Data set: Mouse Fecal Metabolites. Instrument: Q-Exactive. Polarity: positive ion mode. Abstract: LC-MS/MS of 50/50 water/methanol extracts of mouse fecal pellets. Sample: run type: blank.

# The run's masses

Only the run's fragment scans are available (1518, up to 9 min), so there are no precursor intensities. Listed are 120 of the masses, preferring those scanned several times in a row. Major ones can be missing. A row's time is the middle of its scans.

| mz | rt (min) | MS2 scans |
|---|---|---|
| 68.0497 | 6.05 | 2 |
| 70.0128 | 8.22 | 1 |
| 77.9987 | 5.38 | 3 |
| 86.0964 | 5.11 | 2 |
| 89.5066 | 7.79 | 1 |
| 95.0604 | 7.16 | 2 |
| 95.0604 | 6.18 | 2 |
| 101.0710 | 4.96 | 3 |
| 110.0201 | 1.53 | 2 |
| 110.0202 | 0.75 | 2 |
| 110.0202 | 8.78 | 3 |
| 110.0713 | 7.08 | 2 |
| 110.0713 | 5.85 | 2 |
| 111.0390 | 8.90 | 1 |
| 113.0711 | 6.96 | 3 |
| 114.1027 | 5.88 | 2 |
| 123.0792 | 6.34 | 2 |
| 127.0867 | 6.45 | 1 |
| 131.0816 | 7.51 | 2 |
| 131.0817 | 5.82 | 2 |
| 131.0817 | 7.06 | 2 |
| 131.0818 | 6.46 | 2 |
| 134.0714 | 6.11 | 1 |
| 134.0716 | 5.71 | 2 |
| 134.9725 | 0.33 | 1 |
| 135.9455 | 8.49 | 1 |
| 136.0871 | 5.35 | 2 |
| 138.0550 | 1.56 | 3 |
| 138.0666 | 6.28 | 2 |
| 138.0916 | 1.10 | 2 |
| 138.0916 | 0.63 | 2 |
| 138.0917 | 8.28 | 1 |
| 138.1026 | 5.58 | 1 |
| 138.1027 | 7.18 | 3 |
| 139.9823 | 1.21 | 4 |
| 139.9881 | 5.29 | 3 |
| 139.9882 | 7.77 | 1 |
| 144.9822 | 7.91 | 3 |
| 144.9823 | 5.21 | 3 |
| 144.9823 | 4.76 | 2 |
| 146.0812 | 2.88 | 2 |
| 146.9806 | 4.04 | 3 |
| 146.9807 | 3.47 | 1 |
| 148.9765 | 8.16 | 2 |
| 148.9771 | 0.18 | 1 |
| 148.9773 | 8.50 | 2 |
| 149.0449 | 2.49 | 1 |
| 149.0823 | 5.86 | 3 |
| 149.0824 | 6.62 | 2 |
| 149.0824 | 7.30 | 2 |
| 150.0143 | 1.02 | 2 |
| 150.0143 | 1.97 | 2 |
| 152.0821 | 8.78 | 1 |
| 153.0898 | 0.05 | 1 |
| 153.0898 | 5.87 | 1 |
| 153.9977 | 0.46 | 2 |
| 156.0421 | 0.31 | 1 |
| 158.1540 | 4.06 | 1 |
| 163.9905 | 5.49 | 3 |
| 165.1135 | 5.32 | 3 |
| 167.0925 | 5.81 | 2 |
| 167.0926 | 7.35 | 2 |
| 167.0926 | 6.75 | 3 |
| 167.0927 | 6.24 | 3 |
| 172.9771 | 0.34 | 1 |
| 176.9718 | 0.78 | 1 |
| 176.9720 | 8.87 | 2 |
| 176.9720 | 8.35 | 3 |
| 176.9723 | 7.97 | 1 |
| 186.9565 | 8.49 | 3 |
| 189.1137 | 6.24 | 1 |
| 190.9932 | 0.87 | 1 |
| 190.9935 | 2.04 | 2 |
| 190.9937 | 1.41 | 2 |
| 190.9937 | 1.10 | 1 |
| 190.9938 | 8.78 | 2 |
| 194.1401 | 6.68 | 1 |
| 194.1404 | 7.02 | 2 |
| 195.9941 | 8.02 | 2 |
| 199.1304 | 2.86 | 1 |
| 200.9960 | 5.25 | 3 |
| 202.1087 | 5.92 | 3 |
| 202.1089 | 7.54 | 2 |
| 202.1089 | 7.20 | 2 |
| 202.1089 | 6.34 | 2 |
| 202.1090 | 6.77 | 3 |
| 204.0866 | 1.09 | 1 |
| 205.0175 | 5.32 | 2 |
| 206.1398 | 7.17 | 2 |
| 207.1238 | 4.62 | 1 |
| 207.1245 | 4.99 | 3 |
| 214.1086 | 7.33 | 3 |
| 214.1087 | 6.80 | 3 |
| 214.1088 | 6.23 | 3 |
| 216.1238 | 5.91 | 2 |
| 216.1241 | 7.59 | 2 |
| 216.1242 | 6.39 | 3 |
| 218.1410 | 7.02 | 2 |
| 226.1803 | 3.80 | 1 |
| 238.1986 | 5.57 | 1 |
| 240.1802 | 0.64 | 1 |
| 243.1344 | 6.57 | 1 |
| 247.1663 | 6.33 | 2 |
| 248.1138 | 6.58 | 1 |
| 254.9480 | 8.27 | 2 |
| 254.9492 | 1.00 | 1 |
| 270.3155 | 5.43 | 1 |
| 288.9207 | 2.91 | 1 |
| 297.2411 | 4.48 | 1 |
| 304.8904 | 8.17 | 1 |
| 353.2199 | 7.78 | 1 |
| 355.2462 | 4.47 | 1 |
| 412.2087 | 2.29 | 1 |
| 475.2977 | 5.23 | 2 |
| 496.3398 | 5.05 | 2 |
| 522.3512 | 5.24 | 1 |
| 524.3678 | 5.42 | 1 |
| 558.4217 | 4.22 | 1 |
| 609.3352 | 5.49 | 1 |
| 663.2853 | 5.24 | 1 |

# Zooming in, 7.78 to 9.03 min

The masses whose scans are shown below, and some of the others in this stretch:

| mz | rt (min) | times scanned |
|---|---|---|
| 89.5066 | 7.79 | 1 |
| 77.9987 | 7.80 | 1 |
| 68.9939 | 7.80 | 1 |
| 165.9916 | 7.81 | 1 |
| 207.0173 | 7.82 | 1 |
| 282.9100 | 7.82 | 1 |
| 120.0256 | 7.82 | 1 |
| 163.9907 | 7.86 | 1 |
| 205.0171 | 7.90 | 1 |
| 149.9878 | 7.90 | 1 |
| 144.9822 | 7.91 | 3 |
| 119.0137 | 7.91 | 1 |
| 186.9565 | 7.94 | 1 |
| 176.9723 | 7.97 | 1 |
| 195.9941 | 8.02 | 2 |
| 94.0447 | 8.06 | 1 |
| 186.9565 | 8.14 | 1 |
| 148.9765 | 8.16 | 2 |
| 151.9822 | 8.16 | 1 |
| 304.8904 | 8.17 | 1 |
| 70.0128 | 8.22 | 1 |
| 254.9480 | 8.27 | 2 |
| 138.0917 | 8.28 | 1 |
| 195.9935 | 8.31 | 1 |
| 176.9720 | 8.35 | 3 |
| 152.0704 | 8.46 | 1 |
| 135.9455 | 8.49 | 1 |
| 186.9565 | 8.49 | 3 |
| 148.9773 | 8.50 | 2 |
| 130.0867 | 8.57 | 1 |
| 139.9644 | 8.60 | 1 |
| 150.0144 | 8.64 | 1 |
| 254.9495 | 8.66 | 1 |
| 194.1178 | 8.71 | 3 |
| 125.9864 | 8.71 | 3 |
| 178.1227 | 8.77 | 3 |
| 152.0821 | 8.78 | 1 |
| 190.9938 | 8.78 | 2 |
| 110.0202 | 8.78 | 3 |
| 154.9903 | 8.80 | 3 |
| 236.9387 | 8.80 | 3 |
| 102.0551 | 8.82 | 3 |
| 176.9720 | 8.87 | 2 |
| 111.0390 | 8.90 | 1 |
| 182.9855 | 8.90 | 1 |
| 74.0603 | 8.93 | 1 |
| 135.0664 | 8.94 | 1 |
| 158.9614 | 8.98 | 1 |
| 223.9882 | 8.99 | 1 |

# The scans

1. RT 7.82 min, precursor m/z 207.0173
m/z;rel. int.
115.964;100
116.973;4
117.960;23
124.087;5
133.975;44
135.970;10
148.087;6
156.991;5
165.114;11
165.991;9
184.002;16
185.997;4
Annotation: Reads as inorganic or metal-containing ion. Confidence 0.80.

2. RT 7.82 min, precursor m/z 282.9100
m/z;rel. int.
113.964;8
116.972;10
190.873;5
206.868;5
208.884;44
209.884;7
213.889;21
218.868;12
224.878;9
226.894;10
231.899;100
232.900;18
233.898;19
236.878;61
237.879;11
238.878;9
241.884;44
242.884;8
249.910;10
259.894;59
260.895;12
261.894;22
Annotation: Reads as inorganic or metal-containing ion. Confidence 0.80.

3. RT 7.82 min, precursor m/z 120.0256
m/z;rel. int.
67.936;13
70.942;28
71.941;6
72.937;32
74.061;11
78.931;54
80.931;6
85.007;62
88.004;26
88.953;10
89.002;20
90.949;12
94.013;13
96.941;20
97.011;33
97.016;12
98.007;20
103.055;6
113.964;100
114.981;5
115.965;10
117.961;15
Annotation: Reads as inorganic or metal-containing ion. This scan alone may not settle the call. Confidence 0.78.

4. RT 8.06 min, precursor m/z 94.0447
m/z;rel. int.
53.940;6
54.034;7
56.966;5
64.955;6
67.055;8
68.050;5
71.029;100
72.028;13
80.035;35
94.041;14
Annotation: No annotation.

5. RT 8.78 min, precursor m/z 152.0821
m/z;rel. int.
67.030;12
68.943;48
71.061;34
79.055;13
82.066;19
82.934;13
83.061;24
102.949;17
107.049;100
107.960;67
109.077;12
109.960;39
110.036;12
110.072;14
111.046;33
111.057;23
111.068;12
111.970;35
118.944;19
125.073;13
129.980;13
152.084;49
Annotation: Tentative composition C7H10N3O+. This scan alone may not settle the call.

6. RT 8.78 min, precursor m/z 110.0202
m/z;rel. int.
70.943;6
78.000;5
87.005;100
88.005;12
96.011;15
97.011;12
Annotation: Reads as inorganic or metal-containing ion. This scan alone may not settle the call. Confidence 0.89.

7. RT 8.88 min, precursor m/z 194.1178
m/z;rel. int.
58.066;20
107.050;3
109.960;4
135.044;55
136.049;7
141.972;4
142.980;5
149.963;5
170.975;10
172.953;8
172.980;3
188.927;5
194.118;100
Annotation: C11H16NO2+; most likely C11H15NO2 as [M+H]+. No structure assigned. This scan alone may not settle the call. Confidence 0.78.
Fragment ions: 58.066 = C3H8N+; 107.050 = C7H7O+ (C4H9NO lost); 135.044 = C8H7O2+ (C3H9N lost); 194.118 = C11H16NO2+ (precursor)

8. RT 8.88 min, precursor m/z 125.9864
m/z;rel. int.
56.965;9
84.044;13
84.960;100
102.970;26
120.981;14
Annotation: Reads as calcium adduct ion (CaC3H4NO2+). Confidence 0.65.

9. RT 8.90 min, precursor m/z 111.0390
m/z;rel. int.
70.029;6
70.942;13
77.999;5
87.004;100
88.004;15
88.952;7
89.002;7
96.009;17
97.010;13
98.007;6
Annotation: No confident match or formula.

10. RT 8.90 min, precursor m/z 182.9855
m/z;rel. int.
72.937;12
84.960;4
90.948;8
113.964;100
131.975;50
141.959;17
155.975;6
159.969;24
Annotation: Reads as inorganic or metal-containing ion. Confidence 0.80.

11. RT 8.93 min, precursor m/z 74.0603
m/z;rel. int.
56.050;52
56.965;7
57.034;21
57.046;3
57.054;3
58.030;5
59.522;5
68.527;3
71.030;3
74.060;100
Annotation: C3H8NO+; most likely C3H7NO as [M+H]+. No structure assigned. Confidence 0.98.
Fragment ions: 56.050 = C3H6N+ (H2O lost); 57.034 = C3H5O+ (NH3 lost); 58.030 = C2H4NO+ (CH4 lost); 74.060 = C3H8NO+ (precursor)
Possible structures for C3H7NO [M+H]+ (probability): Aminoacetone, CC(=O)CN 0.26; Propanamide, CCC(N)=O 0.04; 3-Aminopropanal, NCCC=O 0.03; something else 0.67

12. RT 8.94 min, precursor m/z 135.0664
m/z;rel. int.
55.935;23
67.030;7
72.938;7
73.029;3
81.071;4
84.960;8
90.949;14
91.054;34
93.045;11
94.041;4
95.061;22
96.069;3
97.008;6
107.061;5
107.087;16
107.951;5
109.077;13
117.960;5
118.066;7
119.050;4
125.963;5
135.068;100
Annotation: C6H7N4+; most likely C6H6N4 as [M+H]+. No structure assigned.

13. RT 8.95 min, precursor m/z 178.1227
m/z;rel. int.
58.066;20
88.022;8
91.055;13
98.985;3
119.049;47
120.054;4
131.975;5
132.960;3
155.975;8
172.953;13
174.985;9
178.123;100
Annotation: C11H16NO+; most likely C11H15NO as [M+H]+. No structure assigned. Confidence 0.89.
Fragment ions: 58.066 = C3H8N+; 91.055 = C7H7+ (C4H9NO lost); 119.049 = C8H7O+ (C3H9N lost); 178.123 = C11H16NO+ (precursor)

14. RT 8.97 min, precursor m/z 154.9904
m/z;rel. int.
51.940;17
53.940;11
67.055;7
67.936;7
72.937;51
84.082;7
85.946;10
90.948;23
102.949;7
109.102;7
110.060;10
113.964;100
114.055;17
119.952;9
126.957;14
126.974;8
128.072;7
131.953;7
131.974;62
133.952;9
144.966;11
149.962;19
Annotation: Reads as inorganic or metal-containing ion. Confidence 0.80.

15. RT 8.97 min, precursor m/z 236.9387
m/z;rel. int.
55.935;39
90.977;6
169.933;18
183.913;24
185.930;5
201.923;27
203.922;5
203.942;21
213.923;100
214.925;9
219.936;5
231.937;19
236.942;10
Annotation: Reads as inorganic or metal-containing ion. Confidence 0.80.

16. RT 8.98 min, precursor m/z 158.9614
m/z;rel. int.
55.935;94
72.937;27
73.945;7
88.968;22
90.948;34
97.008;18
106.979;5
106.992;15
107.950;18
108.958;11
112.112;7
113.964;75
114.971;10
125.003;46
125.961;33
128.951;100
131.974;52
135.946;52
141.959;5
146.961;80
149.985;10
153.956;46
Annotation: Reads as salt cluster ion. Confidence 0.80.

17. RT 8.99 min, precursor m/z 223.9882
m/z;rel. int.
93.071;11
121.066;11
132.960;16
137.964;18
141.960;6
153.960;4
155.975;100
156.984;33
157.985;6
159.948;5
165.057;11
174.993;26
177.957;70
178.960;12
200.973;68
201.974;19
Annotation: Reads as inorganic or metal-containing ion. Confidence 0.80.

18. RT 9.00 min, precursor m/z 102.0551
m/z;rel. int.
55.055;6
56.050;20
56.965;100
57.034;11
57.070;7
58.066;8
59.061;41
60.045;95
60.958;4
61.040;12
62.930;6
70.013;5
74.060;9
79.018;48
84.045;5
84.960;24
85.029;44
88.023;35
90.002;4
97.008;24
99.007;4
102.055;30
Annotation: The ion is C4H8NO2+. Some main peaks are unassigned, so the spectrum may be mixed.

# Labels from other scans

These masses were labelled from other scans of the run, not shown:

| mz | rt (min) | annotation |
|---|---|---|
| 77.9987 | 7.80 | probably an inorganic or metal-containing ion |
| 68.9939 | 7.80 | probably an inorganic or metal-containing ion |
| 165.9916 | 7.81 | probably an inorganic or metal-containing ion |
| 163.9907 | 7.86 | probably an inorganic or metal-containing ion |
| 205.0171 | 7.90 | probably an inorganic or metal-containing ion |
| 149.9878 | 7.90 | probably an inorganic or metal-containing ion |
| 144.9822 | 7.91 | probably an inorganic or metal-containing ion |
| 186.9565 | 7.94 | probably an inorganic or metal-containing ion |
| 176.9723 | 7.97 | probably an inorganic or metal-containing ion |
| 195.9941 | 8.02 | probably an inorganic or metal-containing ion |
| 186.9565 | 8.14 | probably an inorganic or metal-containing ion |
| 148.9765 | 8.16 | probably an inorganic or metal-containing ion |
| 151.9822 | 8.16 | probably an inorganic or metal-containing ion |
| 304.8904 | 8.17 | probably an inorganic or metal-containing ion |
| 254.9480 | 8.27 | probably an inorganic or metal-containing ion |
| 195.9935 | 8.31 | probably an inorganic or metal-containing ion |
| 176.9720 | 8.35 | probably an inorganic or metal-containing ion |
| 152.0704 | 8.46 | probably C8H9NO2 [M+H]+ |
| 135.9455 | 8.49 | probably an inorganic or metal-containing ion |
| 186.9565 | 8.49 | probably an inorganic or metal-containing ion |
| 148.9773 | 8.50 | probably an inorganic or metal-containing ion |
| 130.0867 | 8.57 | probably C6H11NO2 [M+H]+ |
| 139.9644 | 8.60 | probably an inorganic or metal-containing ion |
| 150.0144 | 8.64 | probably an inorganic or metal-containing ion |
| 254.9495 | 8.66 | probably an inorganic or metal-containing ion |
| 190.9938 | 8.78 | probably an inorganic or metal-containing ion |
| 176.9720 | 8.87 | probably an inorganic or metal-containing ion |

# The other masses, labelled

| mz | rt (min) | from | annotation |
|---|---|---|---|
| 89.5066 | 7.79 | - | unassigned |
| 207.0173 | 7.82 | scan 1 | probably an inorganic or metal-containing ion |
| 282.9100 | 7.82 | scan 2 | probably an inorganic or metal-containing ion |
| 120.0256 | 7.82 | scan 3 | probably an inorganic or metal-containing ion |
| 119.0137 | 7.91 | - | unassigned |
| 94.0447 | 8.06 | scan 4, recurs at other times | unassigned (perhaps background, or a peak's tail) |
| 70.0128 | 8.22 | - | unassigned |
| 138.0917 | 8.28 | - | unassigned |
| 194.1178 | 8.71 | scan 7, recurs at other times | probably C11H15NO2 [M+H]+ (perhaps background, or a peak's tail) |
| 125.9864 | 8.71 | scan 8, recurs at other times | probably a calcium adduct ion (perhaps background, or a peak's tail) |
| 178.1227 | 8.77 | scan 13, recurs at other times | probably C11H15NO [M+H]+ (perhaps background, or a peak's tail) |
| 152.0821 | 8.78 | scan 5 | tentatively C7H10N3O+ |
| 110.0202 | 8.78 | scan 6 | probably an inorganic or metal-containing ion |
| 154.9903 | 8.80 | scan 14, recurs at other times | probably an inorganic or metal-containing ion (perhaps background, or a peak's tail) |
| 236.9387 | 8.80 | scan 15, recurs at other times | probably an inorganic or metal-containing ion (perhaps background, or a peak's tail) |
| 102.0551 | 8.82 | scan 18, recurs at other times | probably C4H8NO2+ (the spectrum may be mixed) (perhaps background, or a peak's tail) |
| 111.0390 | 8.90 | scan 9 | unassigned |
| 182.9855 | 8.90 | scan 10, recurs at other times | probably an inorganic or metal-containing ion (perhaps background, or a peak's tail) |
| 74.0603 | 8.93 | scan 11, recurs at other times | probably C3H7NO [M+H]+ (perhaps background, or a peak's tail) |
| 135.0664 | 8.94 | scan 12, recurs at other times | probably C6H6N4 [M+H]+ (perhaps background, or a peak's tail) |
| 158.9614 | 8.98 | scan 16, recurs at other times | probably a salt cluster ion (perhaps background, or a peak's tail) |
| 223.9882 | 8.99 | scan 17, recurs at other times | probably an inorganic or metal-containing ion (perhaps background, or a peak's tail) |